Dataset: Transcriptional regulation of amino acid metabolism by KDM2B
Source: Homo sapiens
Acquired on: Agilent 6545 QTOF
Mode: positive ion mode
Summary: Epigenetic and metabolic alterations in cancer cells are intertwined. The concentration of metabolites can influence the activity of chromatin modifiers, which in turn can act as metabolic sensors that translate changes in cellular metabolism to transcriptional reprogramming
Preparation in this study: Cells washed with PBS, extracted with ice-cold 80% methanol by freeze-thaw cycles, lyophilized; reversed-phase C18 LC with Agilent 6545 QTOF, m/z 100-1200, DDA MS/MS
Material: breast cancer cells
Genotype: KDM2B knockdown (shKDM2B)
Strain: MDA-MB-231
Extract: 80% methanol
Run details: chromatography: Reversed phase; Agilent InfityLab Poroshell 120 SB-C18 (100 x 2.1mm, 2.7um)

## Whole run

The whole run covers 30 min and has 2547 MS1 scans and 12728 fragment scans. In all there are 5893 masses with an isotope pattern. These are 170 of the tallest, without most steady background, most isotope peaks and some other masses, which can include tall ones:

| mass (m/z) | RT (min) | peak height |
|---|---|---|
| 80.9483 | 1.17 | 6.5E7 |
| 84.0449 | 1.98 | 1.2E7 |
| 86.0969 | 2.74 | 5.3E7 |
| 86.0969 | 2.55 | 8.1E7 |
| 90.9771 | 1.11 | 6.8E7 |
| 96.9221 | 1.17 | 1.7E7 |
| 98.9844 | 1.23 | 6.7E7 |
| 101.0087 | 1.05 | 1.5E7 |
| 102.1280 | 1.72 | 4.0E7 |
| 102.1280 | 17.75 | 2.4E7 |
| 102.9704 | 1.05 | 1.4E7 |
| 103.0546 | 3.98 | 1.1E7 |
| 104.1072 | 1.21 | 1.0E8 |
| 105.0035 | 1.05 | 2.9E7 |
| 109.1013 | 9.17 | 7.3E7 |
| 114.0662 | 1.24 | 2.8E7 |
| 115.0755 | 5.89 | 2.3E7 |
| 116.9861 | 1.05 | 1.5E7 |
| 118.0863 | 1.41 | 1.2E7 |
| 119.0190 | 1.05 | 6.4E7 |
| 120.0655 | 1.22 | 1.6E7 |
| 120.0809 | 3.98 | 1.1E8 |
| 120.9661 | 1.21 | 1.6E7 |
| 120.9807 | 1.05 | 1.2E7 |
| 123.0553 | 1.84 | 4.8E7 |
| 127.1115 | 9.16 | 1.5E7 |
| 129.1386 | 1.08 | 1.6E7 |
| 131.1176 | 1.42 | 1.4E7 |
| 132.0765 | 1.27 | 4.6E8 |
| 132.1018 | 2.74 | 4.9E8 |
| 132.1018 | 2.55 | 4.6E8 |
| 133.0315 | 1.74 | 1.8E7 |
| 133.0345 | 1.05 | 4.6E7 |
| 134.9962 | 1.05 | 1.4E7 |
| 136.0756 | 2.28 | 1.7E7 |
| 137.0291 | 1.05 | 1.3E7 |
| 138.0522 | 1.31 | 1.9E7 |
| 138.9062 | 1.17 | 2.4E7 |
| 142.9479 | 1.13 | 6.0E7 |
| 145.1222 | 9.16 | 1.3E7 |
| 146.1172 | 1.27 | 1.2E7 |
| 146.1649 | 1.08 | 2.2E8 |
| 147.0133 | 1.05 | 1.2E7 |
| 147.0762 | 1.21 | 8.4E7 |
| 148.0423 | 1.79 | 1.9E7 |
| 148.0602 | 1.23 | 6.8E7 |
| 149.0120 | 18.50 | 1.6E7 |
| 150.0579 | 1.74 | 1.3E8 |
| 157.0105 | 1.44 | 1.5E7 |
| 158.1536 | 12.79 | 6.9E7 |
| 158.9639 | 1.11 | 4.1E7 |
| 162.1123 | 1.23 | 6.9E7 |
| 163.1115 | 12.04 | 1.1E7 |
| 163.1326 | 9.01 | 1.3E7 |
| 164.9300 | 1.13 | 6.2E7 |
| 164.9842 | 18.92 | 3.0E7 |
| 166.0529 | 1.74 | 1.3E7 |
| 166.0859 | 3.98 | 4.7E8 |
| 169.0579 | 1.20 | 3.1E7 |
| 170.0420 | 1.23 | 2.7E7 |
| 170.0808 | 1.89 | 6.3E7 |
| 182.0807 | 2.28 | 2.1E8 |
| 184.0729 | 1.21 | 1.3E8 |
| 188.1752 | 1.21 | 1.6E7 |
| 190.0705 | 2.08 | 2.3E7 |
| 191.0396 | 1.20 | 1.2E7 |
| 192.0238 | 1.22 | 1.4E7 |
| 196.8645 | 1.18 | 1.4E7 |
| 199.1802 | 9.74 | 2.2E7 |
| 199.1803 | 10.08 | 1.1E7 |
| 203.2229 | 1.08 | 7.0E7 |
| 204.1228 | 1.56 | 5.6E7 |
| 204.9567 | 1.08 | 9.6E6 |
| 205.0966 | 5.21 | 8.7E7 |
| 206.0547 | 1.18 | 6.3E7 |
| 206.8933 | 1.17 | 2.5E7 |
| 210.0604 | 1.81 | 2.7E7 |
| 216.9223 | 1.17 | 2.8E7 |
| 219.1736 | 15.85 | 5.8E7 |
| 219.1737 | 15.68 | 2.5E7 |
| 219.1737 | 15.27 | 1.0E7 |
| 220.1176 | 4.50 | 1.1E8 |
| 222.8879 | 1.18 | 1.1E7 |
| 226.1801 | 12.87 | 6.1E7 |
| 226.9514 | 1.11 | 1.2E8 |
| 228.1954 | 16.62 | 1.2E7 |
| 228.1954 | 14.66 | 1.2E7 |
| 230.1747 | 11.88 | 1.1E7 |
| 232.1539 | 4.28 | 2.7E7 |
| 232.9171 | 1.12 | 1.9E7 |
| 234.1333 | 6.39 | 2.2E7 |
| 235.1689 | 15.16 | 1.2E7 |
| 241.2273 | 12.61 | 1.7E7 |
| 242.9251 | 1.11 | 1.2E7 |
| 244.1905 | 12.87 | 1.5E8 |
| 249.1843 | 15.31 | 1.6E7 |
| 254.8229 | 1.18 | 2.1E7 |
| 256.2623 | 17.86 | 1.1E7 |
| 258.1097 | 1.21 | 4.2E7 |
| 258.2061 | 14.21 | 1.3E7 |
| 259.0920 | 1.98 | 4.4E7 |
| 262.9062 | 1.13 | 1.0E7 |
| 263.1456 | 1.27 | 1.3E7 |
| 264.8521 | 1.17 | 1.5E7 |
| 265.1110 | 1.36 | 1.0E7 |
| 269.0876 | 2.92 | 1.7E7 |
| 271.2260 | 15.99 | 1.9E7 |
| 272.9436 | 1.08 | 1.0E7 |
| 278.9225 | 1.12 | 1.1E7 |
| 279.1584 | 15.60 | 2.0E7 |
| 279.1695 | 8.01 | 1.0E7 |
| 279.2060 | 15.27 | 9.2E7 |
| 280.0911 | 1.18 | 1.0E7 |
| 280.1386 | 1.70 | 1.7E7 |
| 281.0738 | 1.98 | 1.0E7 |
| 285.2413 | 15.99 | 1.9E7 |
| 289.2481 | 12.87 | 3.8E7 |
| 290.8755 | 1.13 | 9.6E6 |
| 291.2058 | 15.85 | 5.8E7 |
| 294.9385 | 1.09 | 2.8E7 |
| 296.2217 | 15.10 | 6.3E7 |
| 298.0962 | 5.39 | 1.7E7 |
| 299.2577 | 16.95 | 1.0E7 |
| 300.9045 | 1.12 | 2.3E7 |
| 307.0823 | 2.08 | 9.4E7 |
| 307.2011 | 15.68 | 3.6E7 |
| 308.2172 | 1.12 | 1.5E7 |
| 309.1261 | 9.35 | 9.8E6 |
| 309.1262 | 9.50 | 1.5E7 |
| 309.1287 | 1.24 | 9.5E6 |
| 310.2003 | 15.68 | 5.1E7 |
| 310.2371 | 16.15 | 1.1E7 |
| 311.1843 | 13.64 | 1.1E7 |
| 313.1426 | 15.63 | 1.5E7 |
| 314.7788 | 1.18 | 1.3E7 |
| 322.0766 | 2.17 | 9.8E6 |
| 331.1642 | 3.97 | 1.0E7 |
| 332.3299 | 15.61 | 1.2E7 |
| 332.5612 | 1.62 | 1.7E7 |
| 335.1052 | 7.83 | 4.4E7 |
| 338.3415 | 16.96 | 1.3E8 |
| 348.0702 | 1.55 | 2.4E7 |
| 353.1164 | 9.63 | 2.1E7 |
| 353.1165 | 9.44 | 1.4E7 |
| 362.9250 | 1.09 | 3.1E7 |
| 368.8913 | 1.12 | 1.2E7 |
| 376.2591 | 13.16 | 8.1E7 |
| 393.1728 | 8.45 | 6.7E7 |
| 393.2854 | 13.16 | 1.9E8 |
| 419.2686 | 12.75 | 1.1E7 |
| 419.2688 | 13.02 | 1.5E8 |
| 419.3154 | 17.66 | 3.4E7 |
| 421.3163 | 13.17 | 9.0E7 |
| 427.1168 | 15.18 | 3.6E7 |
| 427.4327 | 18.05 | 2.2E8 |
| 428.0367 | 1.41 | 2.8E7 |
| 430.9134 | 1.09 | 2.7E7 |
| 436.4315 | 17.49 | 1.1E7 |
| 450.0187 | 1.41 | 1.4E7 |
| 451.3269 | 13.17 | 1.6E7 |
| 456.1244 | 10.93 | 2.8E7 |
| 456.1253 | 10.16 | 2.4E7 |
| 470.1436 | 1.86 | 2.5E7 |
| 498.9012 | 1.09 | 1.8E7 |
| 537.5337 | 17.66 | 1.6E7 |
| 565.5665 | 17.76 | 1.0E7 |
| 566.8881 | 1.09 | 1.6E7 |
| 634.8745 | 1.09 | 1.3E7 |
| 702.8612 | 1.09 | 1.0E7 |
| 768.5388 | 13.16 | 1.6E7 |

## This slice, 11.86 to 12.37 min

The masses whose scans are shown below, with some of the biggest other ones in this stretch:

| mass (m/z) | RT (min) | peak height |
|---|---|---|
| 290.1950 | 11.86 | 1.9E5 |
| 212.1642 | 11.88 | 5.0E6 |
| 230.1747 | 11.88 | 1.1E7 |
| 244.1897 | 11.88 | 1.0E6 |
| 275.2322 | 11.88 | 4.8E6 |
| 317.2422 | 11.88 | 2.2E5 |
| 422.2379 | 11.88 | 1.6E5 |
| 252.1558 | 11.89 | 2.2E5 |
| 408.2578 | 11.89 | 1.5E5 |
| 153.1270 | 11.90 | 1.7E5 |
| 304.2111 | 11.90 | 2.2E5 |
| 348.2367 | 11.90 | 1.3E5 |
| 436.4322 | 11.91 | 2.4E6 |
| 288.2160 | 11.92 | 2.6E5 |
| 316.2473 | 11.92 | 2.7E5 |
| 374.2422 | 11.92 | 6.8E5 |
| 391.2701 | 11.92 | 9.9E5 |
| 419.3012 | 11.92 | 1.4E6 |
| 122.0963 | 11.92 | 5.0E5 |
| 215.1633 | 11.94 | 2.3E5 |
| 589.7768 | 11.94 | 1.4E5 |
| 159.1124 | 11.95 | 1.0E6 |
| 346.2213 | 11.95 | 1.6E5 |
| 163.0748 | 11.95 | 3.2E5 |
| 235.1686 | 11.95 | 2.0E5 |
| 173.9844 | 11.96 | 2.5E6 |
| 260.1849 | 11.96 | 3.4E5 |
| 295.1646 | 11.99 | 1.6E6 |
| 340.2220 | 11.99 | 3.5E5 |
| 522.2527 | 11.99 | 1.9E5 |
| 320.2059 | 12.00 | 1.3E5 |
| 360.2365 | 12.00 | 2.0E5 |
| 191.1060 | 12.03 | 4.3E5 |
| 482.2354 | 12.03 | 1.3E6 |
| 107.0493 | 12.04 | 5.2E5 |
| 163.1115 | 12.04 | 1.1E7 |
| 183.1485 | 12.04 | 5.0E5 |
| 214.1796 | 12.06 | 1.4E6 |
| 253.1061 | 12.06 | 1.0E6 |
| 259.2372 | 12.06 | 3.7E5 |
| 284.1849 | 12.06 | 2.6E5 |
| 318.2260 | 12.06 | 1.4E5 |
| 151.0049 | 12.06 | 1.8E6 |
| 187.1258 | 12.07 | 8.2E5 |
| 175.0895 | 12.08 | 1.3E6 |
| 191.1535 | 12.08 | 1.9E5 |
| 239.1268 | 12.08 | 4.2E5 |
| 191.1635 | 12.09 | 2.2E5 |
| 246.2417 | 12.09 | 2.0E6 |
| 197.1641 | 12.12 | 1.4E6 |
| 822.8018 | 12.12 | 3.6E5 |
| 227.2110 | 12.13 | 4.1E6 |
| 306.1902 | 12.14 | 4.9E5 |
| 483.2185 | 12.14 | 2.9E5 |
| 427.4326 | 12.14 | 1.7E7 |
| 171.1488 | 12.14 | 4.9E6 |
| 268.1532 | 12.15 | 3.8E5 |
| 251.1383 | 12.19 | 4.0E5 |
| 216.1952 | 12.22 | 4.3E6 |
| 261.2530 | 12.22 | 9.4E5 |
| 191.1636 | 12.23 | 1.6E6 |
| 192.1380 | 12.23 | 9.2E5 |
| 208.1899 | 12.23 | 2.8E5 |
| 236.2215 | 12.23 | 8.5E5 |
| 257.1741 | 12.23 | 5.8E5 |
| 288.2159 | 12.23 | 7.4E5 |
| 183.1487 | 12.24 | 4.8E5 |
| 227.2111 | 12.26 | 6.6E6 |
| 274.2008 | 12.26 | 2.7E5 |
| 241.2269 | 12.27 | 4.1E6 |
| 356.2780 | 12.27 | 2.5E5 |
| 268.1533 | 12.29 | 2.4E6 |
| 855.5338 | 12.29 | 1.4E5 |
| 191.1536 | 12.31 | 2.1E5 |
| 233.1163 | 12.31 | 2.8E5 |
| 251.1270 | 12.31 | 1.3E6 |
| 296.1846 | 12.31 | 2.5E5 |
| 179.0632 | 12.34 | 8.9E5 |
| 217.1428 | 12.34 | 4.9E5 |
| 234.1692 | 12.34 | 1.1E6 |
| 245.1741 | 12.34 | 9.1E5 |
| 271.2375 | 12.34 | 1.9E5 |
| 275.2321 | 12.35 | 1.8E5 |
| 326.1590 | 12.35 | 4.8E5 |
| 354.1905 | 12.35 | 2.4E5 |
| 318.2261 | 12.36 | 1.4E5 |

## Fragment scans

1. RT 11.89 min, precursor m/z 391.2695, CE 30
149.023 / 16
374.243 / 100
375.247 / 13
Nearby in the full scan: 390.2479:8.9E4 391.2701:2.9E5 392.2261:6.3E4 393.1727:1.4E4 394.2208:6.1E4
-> Ion formula probably C21H35N4O3+. This ion alone may not settle the call.

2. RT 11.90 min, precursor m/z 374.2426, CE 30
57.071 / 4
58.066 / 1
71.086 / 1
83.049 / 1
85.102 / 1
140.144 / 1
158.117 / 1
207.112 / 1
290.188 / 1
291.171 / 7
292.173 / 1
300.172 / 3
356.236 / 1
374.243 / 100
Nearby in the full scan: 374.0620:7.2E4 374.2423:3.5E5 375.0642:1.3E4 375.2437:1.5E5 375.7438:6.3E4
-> Low-mass fragments fit 140.144 C9H18N+, 85.102 C6H13+, 83.049 C5H7O+.

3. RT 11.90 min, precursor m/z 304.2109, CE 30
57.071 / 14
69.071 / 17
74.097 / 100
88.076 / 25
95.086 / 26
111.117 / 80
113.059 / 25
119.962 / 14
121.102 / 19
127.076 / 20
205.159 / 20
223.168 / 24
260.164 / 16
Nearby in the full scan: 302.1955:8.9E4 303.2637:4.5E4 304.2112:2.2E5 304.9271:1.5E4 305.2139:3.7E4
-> Ion formula probably C15H30NO5+. Estimated probability 0.84.
Peaks:
  205.159 C14H21O+
  127.076 C7H11O2+
  121.102 C9H13+
  113.059 C6H9O2+
  111.117 C8H15+
  95.086 C7H11+
  69.071 C5H9+
  57.071 C4H9+

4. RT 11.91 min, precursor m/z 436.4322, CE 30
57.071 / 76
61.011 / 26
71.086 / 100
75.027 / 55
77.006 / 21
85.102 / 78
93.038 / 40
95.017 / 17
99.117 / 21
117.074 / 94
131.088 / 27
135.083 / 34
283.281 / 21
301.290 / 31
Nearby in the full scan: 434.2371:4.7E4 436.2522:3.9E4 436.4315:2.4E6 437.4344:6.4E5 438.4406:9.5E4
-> Low-mass fragments fit 99.117 C7H15+, 85.102 C6H13+, 71.086 C5H11+.

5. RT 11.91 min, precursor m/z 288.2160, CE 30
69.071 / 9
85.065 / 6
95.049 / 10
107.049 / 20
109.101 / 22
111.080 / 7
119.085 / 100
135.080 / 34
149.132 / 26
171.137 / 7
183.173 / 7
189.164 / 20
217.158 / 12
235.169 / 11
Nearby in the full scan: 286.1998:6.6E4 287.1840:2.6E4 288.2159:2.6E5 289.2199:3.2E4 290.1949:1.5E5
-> Likely formula C15H26O4 ([M+NH4]+, ion C15H30NO4+). Estimated probability 0.76.
Peaks:
  235.169 C15H23O2+ loss of 2 H2O + NH3
  189.164 C14H21+
  135.080 C9H11O+
  119.085 C9H11+
  111.080 C7H11O+
  109.101 C8H13+
  107.049 C7H7O+
  95.049 C6H7O+
  85.065 C5H9O+
  69.071 C5H9+

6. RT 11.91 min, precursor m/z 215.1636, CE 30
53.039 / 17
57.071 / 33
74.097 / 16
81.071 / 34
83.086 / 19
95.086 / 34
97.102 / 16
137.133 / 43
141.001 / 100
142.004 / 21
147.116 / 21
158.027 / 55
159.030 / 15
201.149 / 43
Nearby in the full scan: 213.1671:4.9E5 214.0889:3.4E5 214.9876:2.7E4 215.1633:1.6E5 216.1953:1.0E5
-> Likely formula C12H22O3 ([M+H]+, ion C12H23O3+).

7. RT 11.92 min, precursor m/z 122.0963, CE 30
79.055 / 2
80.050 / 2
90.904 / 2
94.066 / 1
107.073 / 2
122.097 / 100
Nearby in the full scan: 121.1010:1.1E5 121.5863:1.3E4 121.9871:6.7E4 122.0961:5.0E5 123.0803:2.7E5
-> Likely formula C8H11N ([M+H]+, ion C8H12N+). Estimated probability 0.78.
Peaks:
  122.097 precursor
  107.073 C7H9N+•
  94.066 C6H8N+ loss of C2H4
  80.050 C5H6N+ loss of C3H6
  79.055 C6H7+ loss of C2H5N
Chance of each structure for C8H11N [M+H]+:
  2,4,6-Trimethylpyridine, Cc1cc(C)nc(C)c1, p=0.37
  2,6-Xylidine, Cc1cccc(C)c1N, p=0.06
  none of these, p=0.57

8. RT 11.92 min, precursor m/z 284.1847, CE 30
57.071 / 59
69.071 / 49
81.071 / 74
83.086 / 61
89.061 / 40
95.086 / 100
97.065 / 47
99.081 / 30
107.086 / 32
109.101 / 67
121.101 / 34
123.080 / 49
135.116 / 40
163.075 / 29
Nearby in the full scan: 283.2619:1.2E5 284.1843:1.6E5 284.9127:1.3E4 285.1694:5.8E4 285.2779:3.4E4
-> Likely formula C15H22O4 ([M+NH4]+, ion C15H26NO4+). Estimated probability 0.93.
Peaks:
  123.080 C8H11O+
  121.101 C9H13+
  109.101 C8H13+
  107.086 C8H11+
  99.081 C6H11O+
  97.065 C6H9O+
  95.086 C7H11+
  83.086 C6H11+
  81.071 C6H9+
  69.071 C5H9+
  57.071 C4H9+

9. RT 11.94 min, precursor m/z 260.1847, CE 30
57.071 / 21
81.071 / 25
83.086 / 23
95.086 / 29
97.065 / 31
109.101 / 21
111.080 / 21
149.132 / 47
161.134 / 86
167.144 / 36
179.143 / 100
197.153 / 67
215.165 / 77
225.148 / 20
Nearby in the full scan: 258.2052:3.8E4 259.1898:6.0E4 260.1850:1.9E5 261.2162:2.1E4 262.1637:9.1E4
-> Likely formula C13H22O4 ([M+NH4]+, ion C13H26NO4+). Estimated probability 0.78.
Peaks:
  215.165 C12H23O3+ loss of CH3NO
  179.143 C12H19O+
  167.144 C11H19O+ loss of C2H7NO3
  161.134 C12H17+
  149.132 C11H17+
  111.080 C7H11O+
  109.101 C8H13+
  97.065 C6H9O+
  95.086 C7H11+
  83.086 C6H11+
  81.071 C6H9+
  57.071 C4H9+

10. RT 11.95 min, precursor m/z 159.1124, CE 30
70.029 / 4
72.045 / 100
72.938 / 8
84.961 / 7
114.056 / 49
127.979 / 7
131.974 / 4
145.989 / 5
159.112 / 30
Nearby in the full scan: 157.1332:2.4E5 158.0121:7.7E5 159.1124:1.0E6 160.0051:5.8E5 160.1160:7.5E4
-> Tentatively N,N-dimethylmorpholine-4-carboxamide, CN(C)C(=O)N1CCOCC1 (C7H14N2O2, [M+H]+). Estimated probability 0.55.
Peaks:
  159.112 precursor
  114.056 C5H8NO2+ loss of C2H7N
  72.045 C3H6NO+ loss of C4H9NO
  70.029 C3H4NO+ loss of C4H11NO
Chance of each structure for C7H14N2O2 [M+H]+:
  N,N-dimethylmorpholine-4-carboxamide, CN(C)C(=O)N1CCOCC1, p=0.55
  none of these, p=0.45

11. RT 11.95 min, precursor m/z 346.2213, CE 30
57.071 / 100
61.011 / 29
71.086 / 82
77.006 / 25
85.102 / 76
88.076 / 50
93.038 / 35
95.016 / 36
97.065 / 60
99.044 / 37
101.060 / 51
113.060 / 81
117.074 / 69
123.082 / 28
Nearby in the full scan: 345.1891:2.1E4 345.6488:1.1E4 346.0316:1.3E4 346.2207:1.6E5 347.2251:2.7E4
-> Ion formula probably C17H32NO6+. This scan alone may not settle the call. Estimated probability 0.78.
Peaks:
  123.082 C8H11O+
  113.060 C6H9O2+
  101.060 C5H9O2+
  99.044 C5H7O2+
  97.065 C6H9O+
  88.076 C4H10NO+
  85.102 C6H13+
  71.086 C5H11+
  57.071 C4H9+

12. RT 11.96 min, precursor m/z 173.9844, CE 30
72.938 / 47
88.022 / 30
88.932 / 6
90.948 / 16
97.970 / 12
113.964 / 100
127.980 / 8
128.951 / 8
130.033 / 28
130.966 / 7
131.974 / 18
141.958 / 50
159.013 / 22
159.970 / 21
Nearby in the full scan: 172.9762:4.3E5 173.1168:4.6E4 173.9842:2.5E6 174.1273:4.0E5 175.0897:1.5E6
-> Reads as inorganic or metal-containing ion. Estimated probability 0.80.

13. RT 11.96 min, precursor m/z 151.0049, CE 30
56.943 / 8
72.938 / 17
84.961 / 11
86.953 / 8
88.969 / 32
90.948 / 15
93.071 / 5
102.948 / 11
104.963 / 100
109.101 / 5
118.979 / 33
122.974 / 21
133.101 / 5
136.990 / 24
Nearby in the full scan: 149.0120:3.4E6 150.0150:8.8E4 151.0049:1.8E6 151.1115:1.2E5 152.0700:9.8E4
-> Reads as inorganic or metal-containing ion. Estimated probability 0.80.

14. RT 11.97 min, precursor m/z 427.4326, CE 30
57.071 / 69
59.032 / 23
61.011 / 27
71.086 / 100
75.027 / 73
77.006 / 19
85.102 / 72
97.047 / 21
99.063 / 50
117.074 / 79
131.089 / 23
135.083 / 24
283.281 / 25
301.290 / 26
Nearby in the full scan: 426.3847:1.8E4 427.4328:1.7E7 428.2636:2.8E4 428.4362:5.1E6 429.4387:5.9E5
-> Low-mass fragments fit 85.102 C6H13+, 71.086 C5H11+. Tentative formulas, best first: C28H59S+ 0.08.

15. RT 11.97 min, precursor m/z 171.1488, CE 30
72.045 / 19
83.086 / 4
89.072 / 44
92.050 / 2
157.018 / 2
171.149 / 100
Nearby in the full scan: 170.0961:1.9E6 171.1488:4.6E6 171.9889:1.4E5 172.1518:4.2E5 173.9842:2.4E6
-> Tentatively 3-Cyclohexyl-1,1-dimethylurea, CN(C)C(=O)NC1CCCCC1 (C9H18N2O, [M+H]+). Estimated probability 0.65.
Peaks:
  171.149 precursor
  92.050 C6H6N+
  89.072 C3H9N2O+ loss of C6H10
  83.086 C6H11+ loss of C3H8N2O
  72.045 C3H6NO+ loss of C6H13N
Chance of each structure for C9H18N2O [M+H]+:
  3-Cyclohexyl-1,1-dimethylurea, CN(C)C(=O)NC1CCCCC1, p=0.65
  none of these, p=0.35

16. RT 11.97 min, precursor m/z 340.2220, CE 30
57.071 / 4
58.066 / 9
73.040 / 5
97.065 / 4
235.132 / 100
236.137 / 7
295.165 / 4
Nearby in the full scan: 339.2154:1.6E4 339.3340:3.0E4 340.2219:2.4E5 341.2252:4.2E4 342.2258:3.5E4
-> Formula only (level 4): C17H29N3O4, [M+H]+.
Peaks:
  295.165 C15H23N2O4+ loss of C2H7N
  235.132 C12H17N3O2+•
  97.065 C6H9O+
  73.040 C2H5N2O+
  58.066 C3H8N+
  57.071 C4H9+

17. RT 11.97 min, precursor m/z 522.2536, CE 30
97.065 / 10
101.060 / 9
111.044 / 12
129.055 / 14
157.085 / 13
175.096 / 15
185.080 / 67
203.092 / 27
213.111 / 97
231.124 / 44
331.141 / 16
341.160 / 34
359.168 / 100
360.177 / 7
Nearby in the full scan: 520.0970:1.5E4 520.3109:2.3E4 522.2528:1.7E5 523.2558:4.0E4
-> Composition C23H40NO12+; not identified further.

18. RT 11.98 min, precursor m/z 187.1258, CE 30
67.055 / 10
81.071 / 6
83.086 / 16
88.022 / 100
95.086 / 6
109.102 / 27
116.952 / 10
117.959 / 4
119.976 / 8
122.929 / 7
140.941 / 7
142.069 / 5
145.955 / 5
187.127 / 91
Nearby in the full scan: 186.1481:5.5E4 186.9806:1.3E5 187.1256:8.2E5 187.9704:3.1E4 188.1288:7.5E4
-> Tentatively 3-cyclohexyl-1,1-dimethylthiourea, CN(C)C(=S)NC1CCCCC1 (C9H18N2S, [M+H]+). Estimated probability 0.60.
Peaks:
  187.127 precursor
  142.069 C7H12NS+ loss of C2H7N
  109.102 C8H13+ loss of CH6N2S
  95.086 C7H11+ loss of C2H8N2S
  88.022 C3H6NS+ loss of C6H13N
  83.086 C6H11+
  81.071 C6H9+
  67.055 C5H7+
Chance of each structure for C9H18N2S [M+H]+:
  3-cyclohexyl-1,1-dimethylthiourea, CN(C)C(=S)NC1CCCCC1, p=0.60
  none of these, p=0.40

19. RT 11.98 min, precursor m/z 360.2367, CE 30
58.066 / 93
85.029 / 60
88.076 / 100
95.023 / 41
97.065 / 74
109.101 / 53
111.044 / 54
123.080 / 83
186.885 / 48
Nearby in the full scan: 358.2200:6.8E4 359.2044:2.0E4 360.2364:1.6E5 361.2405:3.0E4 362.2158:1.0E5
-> Ion formula probably C18H34NO6+. This scan alone may not settle the call. Estimated probability 0.78.
Peaks:
  123.080 C8H11O+
  111.044 C6H7O2+
  109.101 C8H13+
  97.065 C6H9O+
  88.076 C4H10NO+
  85.029 C4H5O2+
  58.066 C3H8N+

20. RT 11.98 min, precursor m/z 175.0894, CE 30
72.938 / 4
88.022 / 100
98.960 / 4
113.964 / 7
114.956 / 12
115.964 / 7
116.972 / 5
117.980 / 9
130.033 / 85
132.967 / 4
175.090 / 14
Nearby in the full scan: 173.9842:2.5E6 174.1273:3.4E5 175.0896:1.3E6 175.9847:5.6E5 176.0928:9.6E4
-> Likely formula C7H14N2OS ([M+H]+, ion C7H15N2OS+). Estimated probability 0.88.
Peaks:
  175.090 precursor
  130.033 C5H8NOS+ loss of C2H7N
  88.022 C3H6NS+ loss of C4H9NO
Chance of each structure for C7H14N2OS [M+H]+:
  N,N-dimethylmorpholine-4-carbothioamide, CN(C)C(=S)N1CCOCC1, p=0.37
  none of these, p=0.63

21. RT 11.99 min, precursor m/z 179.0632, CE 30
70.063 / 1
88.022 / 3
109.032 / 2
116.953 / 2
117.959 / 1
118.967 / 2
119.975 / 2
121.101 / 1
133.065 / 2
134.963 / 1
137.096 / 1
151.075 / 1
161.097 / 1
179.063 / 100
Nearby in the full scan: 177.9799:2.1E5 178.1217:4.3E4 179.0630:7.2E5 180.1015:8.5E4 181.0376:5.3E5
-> No annotation.

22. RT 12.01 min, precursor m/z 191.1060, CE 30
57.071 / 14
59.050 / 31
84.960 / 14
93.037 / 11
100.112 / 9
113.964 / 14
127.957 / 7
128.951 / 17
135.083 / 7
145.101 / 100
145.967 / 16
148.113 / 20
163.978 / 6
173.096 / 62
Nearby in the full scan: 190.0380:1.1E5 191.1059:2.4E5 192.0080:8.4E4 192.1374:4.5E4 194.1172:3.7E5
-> Composition C12H15O2+; not identified further. Estimated probability 0.99.
Peaks:
  173.096 C12H13O+ loss of H2O
  145.101 C11H13+ loss of CH2O2
  59.050 C3H7O+
  57.071 C4H9+
Chance of each structure for C12H14O2 [M+H]+:
  Butylphthalide, CCCCC1OC(=O)c2ccccc21, p=0.26
  3,4,4-trimethyl-3H-isochromen-1-one, CC1OC(=O)c2ccccc2C1(C)C, p=0.04
  none of these, p=0.70

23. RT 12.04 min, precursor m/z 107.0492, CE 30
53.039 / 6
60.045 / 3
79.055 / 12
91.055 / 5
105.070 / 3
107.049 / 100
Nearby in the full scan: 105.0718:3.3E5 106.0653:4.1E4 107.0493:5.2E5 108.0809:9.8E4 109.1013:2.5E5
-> Composition C7H7O+; not identified further. Estimated probability 1.00.
Peaks:
  107.049 precursor
  79.055 C6H7+ loss of CO
  53.039 C4H5+ loss of C3H2O

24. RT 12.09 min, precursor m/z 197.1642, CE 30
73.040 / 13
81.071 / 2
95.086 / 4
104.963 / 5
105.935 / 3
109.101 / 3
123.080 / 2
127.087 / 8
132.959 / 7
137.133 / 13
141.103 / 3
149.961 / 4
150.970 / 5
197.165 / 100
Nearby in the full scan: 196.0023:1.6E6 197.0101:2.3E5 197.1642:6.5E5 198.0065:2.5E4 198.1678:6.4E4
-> Likely formula C11H20N2O ([M+H]+, ion C11H21N2O+). Estimated probability 0.92.
Peaks:
  197.165 precursor
  141.103 C7H13N2O+ loss of C4H8
  137.133 C10H17+ loss of CH4N2O
  127.087 C6H11N2O+ loss of C5H10
  123.080 C8H11O+ loss of C3H10N2
  109.101 C8H13+ loss of C3H8N2O
  95.086 C7H11+
  81.071 C6H9+
  73.040 C2H5N2O+
Chance of each structure for C11H20N2O [M+H]+:
  CC(C)=CCCC(C)=CCNC(N)=O (in silico), p=0.06
  7,7,9-trimethyl-1-oxa-3-azaspiro[4.5]dec-2-en-2-amine, CC1CC(C)(C)CC2(CN=C(N)O2)C1, p=0.05
  none of these, p=0.89

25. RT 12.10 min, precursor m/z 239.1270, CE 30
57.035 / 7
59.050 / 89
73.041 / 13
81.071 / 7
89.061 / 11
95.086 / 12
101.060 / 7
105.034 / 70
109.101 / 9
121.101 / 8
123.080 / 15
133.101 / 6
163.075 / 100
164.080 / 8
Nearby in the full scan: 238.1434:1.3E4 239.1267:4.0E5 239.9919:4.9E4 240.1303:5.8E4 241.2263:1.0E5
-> Likely formula C13H18O4 ([M+H]+, ion C13H19O4+). Estimated probability 0.95. Likely class: Benzene and substituted derivatives.
Peaks:
  163.075 C10H11O2+ loss of C3H8O2
  133.101 C10H13+
  121.101 C9H13+
  109.101 C8H13+
  105.034 C7H5O+
  101.060 C5H9O2+
  95.086 C7H11+
  89.061 C4H9O2+
  81.071 C6H9+
  59.050 C3H7O+
  57.035 C3H5O+
Chance of each structure for C13H18O4 [M+H]+:
  1-(2-hydroxypropoxy)propan-2-yl benzoate, CC(O)COCC(C)OC(=O)c1ccccc1, p=0.10
  none of these, p=0.90

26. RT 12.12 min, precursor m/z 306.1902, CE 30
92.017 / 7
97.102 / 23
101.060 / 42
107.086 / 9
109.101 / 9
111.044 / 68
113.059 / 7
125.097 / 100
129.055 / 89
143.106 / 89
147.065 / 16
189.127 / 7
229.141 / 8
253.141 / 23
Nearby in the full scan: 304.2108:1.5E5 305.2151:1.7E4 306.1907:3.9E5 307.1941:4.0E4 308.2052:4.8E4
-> Likely formula C14H24O6 ([M+NH4]+, ion C14H28NO6+). Estimated probability 0.99.
Peaks:
  147.065 C6H11O4+
  129.055 C6H9O3+
  125.097 C8H13O+
  113.059 C6H9O2+
  111.044 C6H7O2+
  109.101 C8H13+
  107.086 C8H11+
  101.060 C5H9O2+
  97.102 C7H13+
Chance of each structure for C14H24O6 [M+NH4]+:
  2-butyl-2-ethyl-3,3-dihydroxy-1,4-dioxecane-5,10-dione, CCCCC1(CC)OC(=O)CCCCC(=O)OC1(O)O, p=0.08
  Mono(2-ethyl-5-carboxypentyl) adipate, CCC(CCCC(=O)O)COC(=O)CCCCC(=O)O, p=0.07
  2-hydroxy-2-(5-hydroxyheptyl)-1,3-dioxonane-4,9-dione, CCC(O)CCCCC1(O)OC(=O)CCCCC(=O)O1, p=0.05
  2-hydroxy-2-(7-hydroxyheptan-3-yl)-1,3-dioxonane-4,9-dione, CCC(CCCCO)C1(O)OC(=O)CCCCC(=O)O1, p=0.05
  O=C(O)CCCCCCCOC(=O)CCCCC(=O)O (in silico), p=0.04
  none of these, p=0.71

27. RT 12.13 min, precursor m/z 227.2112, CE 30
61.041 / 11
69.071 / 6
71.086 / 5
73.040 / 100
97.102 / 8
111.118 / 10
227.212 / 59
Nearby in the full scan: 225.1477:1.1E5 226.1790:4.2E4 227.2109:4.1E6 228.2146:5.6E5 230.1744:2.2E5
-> Likely formula C13H26N2O ([M+H]+, ion C13H27N2O+). Estimated probability 0.70.
Peaks:
  227.212 precursor
  111.118 C8H15+
  97.102 C7H13+
  73.040 C2H5N2O+
  71.086 C5H11+
  69.071 C5H9+

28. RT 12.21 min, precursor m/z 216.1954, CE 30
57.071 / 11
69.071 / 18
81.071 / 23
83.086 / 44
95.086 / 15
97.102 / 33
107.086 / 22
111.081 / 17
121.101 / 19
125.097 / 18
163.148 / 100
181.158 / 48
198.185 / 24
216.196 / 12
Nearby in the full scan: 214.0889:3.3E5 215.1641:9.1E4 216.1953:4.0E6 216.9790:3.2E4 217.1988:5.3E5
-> Composition C12H26NO2+; not identified further. Estimated probability 1.00.
Peaks:
  216.196 precursor
  181.158 C12H21O+ loss of H2O + NH3
  163.148 C12H19+ loss of 2 H2O + NH3
  121.101 C9H13+
  111.081 C7H11O+
  107.086 C8H11+
  97.102 C7H13+
  95.086 C7H11+
  83.086 C6H11+
  81.071 C6H9+
  69.071 C5H9+
  57.071 C4H9+

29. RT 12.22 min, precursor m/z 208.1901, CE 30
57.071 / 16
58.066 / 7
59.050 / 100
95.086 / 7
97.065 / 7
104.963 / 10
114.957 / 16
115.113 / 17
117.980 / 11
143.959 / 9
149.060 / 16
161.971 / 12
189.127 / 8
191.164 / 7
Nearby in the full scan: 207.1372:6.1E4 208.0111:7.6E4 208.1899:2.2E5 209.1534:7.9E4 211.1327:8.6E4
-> Likely formula C10H22O3 ([M+NH4]+, ion C10H26NO3+). Estimated probability 0.94. Likely class: Organooxygen compounds.
Peaks:
  115.113 C7H15O+
  97.065 C6H9O+
  95.086 C7H11+
  59.050 C3H7O+
  57.071 C4H9+
Chance of each structure for C10H22O3 [M+NH4]+:
  1-(1-butoxypropan-2-yloxy)propan-2-ol, CCCCOCC(C)OCC(C)O, p=0.16
  none of these, p=0.84

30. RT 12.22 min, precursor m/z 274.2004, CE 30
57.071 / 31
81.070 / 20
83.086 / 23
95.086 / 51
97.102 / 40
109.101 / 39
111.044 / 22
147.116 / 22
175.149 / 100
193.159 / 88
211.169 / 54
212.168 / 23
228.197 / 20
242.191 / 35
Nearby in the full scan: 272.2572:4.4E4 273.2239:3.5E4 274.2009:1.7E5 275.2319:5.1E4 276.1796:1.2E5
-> Composition C14H28NO4+; not identified further. Estimated probability 1.00.
Peaks:
  228.197 C13H26NO2+ loss of CH2O2
  193.159 C13H21O+
  175.149 C13H19+
  111.044 C6H7O2+
  109.101 C8H13+
  97.102 C7H13+
  95.086 C7H11+
  83.086 C6H11+
  81.070 C6H9+
  57.071 C4H9+

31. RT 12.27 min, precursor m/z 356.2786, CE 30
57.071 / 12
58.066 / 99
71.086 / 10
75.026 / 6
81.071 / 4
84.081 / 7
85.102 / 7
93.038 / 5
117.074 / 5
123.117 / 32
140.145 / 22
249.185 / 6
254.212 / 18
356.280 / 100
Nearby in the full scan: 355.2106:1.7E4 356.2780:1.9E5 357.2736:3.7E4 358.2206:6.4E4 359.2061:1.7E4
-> Likely formula C20H37NO4 ([M+H]+, ion C20H38NO4+). Estimated probability 0.95. Likely class: Fatty Acyls.
Peaks:
  356.280 precursor
  254.212 C15H28NO2+
  140.145 C9H18N+
  123.117 C9H15+
  85.102 C6H13+
  84.081 C5H10N+
  81.071 C6H9+
  71.086 C5H11+
  58.066 C3H8N+
  57.071 C4H9+
Chance of each structure for C20H37NO4 [M+H]+:
  COC(=O)CCCCCCCCC(=O)OC1CC(C)(C)NC(C)(C)C1 (in silico), p=0.11
  CCC(C)(CC(C)(C)C(=O)OC)C(=O)OC1CC(C)(C)NC(C)(C)C1, p=0.03
  none of these, p=0.86

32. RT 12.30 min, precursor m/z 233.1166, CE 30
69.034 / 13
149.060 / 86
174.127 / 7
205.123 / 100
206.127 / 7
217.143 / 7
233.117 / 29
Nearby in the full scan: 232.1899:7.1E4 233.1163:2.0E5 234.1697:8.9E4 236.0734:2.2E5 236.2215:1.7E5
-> Composition C14H17O3+; not identified further. Estimated probability 1.00. Likely class: Organooxygen compounds.
Peaks:
  233.117 precursor
  205.123 C13H17O2+ loss of CO
  149.060 C9H9O2+ loss of C5H8O
  69.034 C4H5O+

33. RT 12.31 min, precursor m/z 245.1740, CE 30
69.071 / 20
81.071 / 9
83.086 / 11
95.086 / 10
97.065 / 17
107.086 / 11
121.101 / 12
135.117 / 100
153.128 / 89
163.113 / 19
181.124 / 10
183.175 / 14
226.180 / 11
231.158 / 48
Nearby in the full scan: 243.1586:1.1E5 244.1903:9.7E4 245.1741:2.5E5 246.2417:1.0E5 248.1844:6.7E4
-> Likely formula C13H24O4 ([M+H]+, ion C13H25O4+). Estimated probability 0.98.
Peaks:
  183.175 C12H23O+ loss of CH2O3
  181.124 C11H17O2+
  163.113 C11H15O+
  153.128 C10H17O+ loss of C3H8O3
  135.117 C10H15+
  121.101 C9H13+
  107.086 C8H11+
  97.065 C6H9O+
  95.086 C7H11+
  83.086 C6H11+
  81.071 C6H9+
  69.071 C5H9+
Chance of each structure for C13H24O4 [M+H]+:
  Dimethyl undecanedioate, COC(=O)CCCCCCCCCC(=O)OC, p=0.14
  12-methoxy-12-oxododecanoic acid, COC(=O)CCCCCCCCCCC(=O)O, p=0.04
  none of these, p=0.82

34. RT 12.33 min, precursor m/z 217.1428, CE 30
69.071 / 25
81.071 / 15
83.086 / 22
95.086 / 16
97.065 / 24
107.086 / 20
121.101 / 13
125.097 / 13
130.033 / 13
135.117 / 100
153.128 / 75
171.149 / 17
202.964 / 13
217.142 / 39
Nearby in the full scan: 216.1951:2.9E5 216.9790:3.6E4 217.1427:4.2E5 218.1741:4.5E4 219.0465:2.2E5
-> Composition C11H21O4+; not identified further. Estimated probability 1.00.
Peaks:
  217.142 precursor
  153.128 C10H17O+ loss of CH2O2 + H2O
  135.117 C10H15+
  125.097 C8H13O+ loss of C3H8O3
  121.101 C9H13+
  107.086 C8H11+
  97.065 C6H9O+
  95.086 C7H11+
  83.086 C6H11+
  81.071 C6H9+
  69.071 C5H9+

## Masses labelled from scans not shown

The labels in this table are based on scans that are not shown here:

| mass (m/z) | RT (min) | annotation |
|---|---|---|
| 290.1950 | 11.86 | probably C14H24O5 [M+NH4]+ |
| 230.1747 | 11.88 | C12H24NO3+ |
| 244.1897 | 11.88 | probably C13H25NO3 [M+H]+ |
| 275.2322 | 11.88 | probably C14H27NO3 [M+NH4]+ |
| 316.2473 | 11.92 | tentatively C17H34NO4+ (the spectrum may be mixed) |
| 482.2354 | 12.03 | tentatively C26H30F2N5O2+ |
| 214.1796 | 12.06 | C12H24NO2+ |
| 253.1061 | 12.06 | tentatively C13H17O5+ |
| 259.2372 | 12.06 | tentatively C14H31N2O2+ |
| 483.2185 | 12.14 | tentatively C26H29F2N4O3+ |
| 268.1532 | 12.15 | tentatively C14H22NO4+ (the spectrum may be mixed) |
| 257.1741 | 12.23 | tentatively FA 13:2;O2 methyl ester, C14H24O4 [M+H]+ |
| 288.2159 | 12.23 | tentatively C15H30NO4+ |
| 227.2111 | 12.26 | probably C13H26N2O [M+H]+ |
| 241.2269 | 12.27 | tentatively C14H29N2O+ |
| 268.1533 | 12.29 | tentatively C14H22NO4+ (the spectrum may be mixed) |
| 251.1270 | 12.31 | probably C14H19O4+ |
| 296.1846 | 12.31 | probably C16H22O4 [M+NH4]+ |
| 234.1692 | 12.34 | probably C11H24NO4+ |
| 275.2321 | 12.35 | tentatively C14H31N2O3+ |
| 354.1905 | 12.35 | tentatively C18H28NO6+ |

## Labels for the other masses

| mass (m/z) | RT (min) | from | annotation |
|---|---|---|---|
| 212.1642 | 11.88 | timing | probably [M+H-H2O]+ of the molecule that gives 230.1747 (C12H23NO3) |
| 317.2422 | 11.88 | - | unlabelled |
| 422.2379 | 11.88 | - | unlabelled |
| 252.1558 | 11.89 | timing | probably [M+Na]+ of the molecule that gives 230.1747 (C12H23NO3) |
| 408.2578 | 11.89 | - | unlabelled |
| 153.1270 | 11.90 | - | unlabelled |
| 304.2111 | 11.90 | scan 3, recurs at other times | tentatively C15H30NO5+ (perhaps background, or a peak's tail) |
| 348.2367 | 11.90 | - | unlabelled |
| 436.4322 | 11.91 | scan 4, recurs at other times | unlabelled (perhaps background, or a peak's tail) |
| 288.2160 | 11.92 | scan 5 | probably C15H26O4 [M+NH4]+ |
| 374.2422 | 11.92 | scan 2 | unlabelled |
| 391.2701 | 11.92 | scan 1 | tentatively C21H35N4O3+ |
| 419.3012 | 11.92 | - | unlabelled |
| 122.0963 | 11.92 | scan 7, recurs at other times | probably C8H11N [M+H]+ (perhaps background, or a peak's tail) |
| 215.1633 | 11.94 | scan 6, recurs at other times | probably C12H22O3 [M+H]+ (perhaps background, or a peak's tail) |
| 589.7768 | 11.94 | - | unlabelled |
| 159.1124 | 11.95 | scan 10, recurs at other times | tentatively N,N-dimethylmorpholine-4-carboxamide, C7H14N2O2 [M+H]+ (perhaps background, or a peak's tail) |
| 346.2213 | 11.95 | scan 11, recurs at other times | tentatively C17H32NO6+ (perhaps background, or a peak's tail) |
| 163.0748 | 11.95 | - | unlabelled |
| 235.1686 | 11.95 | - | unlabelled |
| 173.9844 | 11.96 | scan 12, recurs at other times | probably an inorganic or metal-containing ion (perhaps background, or a peak's tail) |
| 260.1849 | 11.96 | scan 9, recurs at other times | probably C13H22O4 [M+NH4]+ (perhaps background, or a peak's tail) |
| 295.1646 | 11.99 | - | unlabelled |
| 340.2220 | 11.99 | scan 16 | probably C17H29N3O4 [M+H]+ |
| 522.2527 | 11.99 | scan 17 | probably C23H40NO12+ |
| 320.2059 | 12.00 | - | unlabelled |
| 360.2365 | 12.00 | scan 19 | tentatively C18H34NO6+ |
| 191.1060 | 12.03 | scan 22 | C12H15O2+ |
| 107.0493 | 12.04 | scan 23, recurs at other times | C7H7O+ (perhaps background, or a peak's tail) |
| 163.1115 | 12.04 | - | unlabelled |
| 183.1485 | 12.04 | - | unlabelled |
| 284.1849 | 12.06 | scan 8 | probably C15H22O4 [M+NH4]+ |
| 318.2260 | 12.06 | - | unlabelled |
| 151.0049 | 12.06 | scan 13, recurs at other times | probably an inorganic or metal-containing ion (perhaps background, or a peak's tail) |
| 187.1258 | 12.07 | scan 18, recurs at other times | tentatively 3-cyclohexyl-1,1-dimethylthiourea, C9H18N2S [M+H]+ (perhaps background, or a peak's tail) |
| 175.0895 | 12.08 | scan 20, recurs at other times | probably C7H14N2OS [M+H]+ (perhaps background, or a peak's tail) |
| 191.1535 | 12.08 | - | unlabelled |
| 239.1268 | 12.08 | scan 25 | probably C13H18O4 [M+H]+ |
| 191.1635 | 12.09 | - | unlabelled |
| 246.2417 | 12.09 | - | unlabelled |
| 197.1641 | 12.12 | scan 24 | probably C11H20N2O [M+H]+ |
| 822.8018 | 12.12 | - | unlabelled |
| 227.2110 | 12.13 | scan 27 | probably C13H26N2O [M+H]+ |
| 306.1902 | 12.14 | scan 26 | probably C14H24O6 [M+NH4]+ |
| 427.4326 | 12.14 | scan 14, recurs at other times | unlabelled (perhaps background, or a peak's tail) |
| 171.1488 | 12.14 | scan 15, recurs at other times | tentatively 3-Cyclohexyl-1,1-dimethylurea, C9H18N2O [M+H]+ (perhaps background, or a peak's tail) |
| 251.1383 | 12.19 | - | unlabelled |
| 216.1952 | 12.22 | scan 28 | C12H26NO2+ |
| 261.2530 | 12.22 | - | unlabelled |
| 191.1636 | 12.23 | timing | probably [M+H]+ of the molecule that gives 208.1899 (C10H22O3) |
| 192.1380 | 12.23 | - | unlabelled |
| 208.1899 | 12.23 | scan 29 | probably C10H22O3 [M+NH4]+ |
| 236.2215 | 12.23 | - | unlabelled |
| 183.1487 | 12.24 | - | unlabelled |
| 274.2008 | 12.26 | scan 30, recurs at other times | C14H28NO4+ (perhaps background, or a peak's tail) |
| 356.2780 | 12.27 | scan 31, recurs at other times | probably C20H37NO4 [M+H]+ (perhaps background, or a peak's tail) |
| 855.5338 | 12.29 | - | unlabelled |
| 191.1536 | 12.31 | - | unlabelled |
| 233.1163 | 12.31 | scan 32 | C14H17O3+ |
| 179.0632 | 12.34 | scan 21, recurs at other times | unlabelled (perhaps background, or a peak's tail) |
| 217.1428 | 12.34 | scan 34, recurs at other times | C11H21O4+ (perhaps background, or a peak's tail) |
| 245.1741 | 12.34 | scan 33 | probably C13H24O4 [M+H]+ |
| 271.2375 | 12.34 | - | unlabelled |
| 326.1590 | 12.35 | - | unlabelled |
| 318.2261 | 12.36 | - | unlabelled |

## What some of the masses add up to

- At 11.88 min, 3 masses probably come from one molecule, C12H23NO3: 230.1747 [M+H]+, 252.1558 [M+Na]+ and 212.1642 [M+H-H2O]+.
- At 12.23 min, 2 masses probably come from one molecule, C10H22O3: 208.1899 [M+NH4]+ and 191.1636 [M+H]+.